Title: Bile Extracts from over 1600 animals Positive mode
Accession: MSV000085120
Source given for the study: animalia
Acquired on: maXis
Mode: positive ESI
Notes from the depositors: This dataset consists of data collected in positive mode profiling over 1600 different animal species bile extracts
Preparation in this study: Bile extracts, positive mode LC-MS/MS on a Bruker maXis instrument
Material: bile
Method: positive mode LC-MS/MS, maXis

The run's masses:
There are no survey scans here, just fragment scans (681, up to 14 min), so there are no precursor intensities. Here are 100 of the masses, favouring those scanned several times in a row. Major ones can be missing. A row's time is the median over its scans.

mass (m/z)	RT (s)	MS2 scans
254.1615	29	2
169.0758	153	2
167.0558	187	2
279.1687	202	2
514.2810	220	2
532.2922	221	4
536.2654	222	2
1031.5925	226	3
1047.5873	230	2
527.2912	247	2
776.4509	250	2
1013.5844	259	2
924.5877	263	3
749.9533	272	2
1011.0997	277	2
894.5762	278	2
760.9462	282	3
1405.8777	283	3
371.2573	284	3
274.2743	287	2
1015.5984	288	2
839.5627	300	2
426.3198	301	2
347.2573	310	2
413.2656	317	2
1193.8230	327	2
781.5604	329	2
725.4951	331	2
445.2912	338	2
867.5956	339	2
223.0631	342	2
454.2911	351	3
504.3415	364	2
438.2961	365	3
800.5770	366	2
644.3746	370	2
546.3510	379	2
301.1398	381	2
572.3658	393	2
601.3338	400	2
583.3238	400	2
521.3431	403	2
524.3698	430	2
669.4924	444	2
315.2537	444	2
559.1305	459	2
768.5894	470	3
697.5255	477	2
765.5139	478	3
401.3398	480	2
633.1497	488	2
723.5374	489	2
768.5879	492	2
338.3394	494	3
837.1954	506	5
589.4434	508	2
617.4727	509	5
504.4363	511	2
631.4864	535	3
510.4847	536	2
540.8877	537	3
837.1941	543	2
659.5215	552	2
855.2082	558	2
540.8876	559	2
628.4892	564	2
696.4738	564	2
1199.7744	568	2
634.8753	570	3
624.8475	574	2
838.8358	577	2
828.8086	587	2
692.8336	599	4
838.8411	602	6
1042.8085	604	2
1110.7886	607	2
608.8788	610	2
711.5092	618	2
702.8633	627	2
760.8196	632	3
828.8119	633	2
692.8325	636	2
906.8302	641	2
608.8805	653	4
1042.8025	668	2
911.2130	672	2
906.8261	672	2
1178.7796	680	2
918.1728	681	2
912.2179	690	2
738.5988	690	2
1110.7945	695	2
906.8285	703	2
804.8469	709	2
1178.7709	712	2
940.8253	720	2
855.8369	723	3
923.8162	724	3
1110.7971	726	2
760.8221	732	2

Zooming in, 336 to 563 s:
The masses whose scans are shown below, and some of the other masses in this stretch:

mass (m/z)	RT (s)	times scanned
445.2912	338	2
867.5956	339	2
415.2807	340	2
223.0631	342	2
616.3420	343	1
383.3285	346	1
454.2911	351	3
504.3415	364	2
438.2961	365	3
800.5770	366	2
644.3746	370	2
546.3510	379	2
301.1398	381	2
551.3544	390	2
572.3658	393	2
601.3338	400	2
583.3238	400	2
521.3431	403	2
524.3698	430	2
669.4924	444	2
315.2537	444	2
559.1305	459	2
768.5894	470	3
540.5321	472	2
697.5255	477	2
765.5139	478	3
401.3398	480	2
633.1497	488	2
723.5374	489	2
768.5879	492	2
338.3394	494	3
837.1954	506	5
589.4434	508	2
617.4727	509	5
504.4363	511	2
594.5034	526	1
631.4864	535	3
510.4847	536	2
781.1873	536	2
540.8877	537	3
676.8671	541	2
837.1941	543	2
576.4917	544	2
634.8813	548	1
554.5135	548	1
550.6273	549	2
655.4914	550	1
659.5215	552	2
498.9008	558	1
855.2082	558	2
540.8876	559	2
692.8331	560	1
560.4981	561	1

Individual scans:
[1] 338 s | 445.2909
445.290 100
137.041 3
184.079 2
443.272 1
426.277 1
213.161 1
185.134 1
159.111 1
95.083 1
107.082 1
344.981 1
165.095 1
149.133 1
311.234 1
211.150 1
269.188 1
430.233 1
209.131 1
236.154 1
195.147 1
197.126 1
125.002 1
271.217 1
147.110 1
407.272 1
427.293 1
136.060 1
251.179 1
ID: Best ion formula, uncertain: C25H42NaO5+. A better scan would help confirm this.

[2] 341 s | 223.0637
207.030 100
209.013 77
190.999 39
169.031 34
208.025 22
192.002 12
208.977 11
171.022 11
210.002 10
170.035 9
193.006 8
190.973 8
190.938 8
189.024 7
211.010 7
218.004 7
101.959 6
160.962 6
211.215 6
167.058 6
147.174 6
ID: Likely metal adduct ion.

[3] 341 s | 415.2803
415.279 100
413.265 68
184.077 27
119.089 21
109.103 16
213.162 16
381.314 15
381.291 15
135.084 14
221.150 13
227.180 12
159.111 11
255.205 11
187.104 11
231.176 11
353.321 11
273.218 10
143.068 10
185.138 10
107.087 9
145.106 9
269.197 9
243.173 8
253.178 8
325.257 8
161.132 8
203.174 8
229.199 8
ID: Precursor loses H2S to 381.291. By mass alone: 161.132 C12H17+. Formula: undetermined. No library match.

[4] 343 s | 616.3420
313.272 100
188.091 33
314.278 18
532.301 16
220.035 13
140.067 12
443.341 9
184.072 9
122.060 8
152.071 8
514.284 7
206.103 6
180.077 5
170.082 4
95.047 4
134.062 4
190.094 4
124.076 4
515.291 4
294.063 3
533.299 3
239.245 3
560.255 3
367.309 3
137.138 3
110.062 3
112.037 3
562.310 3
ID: Likely formula C27H54NO12P ([M+H]+, ion C27H55NO12P+). Likely class: Glycerophospholipids.
Peak formulas, by exact mass: 532.301: C26H47NO8P+; 313.272: C19H37O3+; 220.035: C7H11NO5P+; 206.103: C8H16NO5+; 188.091: C8H14NO4+; 184.072: C5H15NO4P+; 180.077: C6H15NO3P+; 152.071: C8H10NO2+; 122.060: C7H8NO+
Chance of each structure for C27H54NO12P [M+H]+: 0.22 CCCCCCCCCCCCCCCC(=O)OCC(O)COP(=O)(O)OCCNCC1(O)OCC(O)C(O)C1O; 0.09 CCCCCCCCCCCCCCCC(=O)OC(CO)COP(=O)(O)OCCNCC1(O)OCC(O)C(O)C1O; 0.69 other

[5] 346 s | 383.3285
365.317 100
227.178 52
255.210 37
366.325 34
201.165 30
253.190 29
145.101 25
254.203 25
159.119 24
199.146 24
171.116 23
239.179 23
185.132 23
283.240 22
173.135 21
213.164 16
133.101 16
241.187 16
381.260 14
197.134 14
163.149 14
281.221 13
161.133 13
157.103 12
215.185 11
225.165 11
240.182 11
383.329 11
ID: Likely formula C27H46O3 ([M+H-2H2O]+, ion C27H43O+). Likely class: Steroids and steroid derivatives.
Peak formulas, by exact mass: 383.329: precursor; 365.317: C27H41+ (H2O lost); 283.240: C21H31+; 255.210: C19H27+; 239.179: C18H23+; 227.178: C17H23+; 225.165: C17H21+; 213.164: C16H21+; 199.146: C15H19+; 185.132: C14H17+; 171.116: C13H15+; 145.101: C11H13+; 133.101: C10H13+

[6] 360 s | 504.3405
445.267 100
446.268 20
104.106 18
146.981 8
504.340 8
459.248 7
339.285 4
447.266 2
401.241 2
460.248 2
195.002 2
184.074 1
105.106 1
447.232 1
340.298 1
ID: Best ion formula, uncertain: C24H52NNaO6P+. Likely class: Glycerophospholipids.
Peak formulas, by exact mass: 504.340: precursor; 445.267: C21H43NaO6P+ (C3H9N lost); 146.981: C2H5NaO4P+; 104.106: C5H14NO+

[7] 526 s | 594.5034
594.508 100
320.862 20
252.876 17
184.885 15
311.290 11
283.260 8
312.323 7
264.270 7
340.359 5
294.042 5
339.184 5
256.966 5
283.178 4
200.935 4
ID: Best ion formula, uncertain: C34H69NNaO5+. Another ion of the same compound would help confirm this.

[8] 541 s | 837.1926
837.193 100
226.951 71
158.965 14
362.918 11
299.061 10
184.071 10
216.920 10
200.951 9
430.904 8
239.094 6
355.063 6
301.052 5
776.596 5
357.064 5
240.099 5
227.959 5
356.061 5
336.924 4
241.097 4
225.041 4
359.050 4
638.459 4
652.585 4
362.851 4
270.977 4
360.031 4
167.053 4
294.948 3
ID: Likely siloxane background ion. A better scan would help confirm this.

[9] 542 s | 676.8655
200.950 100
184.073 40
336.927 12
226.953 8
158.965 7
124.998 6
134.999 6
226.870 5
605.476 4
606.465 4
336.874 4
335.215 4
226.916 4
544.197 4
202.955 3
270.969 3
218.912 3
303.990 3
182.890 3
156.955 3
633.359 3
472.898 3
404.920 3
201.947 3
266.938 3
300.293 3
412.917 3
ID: Likely inorganic or metal-containing ion.

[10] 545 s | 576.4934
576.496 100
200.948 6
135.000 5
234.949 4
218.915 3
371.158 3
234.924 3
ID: Composition C34H67NNaO4+; not identified further. Another ion of the same compound would help confirm this.

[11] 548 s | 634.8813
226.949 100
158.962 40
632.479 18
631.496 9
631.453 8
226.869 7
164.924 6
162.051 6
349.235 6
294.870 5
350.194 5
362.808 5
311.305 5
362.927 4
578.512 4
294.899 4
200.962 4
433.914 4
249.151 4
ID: Likely inorganic or metal-containing ion. A better scan would help confirm this.

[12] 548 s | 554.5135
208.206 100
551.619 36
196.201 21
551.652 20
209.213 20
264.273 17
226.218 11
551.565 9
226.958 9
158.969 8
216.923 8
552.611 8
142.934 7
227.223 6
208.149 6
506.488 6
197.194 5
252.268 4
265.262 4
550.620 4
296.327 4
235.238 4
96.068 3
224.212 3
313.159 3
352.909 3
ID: Best ion formula, uncertain: C34H68NO4+.
Peak formulas, by exact mass: 506.488: C33H64NO2+ (CH4O2 lost); 252.268: C17H34N+; 208.206: C14H26N+

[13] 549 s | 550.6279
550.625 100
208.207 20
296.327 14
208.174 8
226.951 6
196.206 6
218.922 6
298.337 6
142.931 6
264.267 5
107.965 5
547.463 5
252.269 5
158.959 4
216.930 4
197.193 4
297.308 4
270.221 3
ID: Best ion formula, uncertain: C38H80N+.

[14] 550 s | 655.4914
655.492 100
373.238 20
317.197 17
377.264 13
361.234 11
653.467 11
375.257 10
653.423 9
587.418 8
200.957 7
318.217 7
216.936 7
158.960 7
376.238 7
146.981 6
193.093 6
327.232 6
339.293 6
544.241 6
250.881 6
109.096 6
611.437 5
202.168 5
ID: Best ion formula, uncertain: C39H68NaO6+. Another ion of the same compound would help confirm this.

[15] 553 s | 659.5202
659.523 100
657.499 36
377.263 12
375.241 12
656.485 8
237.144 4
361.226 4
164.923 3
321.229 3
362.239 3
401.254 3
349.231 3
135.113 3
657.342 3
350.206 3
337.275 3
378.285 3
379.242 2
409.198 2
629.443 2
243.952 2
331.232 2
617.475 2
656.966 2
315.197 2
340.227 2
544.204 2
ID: Best ion formula, uncertain: C39H72NaO6+. A better scan would help confirm this.

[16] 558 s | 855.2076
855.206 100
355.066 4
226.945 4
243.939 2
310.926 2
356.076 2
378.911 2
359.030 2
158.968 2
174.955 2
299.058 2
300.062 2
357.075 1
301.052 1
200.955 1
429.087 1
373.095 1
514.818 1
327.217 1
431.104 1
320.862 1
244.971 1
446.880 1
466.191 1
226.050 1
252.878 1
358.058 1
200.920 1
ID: Best ion formula, uncertain: C42H40NaO18+. A better scan would help confirm this.

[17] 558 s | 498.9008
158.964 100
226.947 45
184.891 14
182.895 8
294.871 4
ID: Likely salt cluster ion. A better scan would help confirm this.

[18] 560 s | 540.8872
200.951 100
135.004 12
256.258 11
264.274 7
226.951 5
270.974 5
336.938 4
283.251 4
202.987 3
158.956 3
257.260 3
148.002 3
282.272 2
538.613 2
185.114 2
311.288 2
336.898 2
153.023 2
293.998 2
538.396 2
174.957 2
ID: Likely inorganic or metal-containing ion. A better scan would help confirm this.

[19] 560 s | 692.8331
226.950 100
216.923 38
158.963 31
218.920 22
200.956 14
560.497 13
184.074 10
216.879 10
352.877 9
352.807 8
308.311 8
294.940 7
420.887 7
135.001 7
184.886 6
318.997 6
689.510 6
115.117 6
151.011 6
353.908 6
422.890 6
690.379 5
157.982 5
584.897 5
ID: Likely inorganic or metal-containing ion.

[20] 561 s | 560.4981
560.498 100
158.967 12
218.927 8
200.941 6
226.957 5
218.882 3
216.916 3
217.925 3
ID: Likely inorganic or metal-containing ion. A better scan would help confirm this.

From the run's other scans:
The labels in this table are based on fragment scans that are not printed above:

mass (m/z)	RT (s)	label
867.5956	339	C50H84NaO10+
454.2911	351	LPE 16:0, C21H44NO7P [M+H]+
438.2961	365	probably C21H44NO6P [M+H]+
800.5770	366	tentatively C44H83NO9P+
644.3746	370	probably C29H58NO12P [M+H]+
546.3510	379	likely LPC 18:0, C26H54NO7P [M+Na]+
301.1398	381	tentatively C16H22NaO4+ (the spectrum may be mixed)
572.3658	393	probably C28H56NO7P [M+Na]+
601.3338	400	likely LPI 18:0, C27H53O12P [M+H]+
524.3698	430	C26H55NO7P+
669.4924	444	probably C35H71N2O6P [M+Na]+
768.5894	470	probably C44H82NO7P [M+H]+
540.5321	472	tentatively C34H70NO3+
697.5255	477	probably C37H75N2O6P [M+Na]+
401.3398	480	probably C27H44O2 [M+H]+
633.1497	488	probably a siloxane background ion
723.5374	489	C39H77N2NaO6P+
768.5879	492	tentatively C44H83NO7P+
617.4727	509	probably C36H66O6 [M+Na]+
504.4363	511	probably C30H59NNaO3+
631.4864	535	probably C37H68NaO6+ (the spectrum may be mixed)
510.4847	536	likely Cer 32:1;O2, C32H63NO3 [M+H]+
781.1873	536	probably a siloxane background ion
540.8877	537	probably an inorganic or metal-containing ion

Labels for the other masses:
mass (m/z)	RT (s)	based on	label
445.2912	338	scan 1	tentatively C25H42NaO5+
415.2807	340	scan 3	no label
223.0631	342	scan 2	probably a metal adduct ion
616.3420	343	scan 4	probably C27H54NO12P [M+H]+
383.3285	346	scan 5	probably C27H46O3 [M+H-2H2O]+
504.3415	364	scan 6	tentatively C24H52NNaO6P+
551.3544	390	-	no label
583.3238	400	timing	probably [M+H-H2O]+ of the molecule that gives 601.3338 (likely LPI 18:0)
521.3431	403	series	likely an ethoxylated polymer, one of a series 44.026 Da apart in neutral mass
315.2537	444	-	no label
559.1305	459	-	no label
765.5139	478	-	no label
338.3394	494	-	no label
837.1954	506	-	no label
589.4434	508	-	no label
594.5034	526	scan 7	tentatively C34H69NNaO5+
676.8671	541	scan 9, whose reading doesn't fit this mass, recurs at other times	no label (perhaps background, or a peak's tail)
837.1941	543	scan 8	probably a siloxane background ion
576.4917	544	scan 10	probably C34H67NNaO4+
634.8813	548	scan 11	probably an inorganic or metal-containing ion
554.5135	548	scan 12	tentatively C34H68NO4+
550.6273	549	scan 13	tentatively C38H80N+
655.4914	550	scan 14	tentatively C39H68NaO6+
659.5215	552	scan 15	tentatively C39H72NaO6+
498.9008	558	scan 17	probably a salt cluster ion
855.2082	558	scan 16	tentatively C42H40NaO18+
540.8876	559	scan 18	probably an inorganic or metal-containing ion
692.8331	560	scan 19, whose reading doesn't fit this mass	no label
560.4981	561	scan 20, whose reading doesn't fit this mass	no label

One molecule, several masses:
- At 400 s, 2 masses probably come from one molecule, likely LPI 18:0 (C27H53O12P): 601.3338 [M+H]+ and 583.3238 [M+H-H2O]+.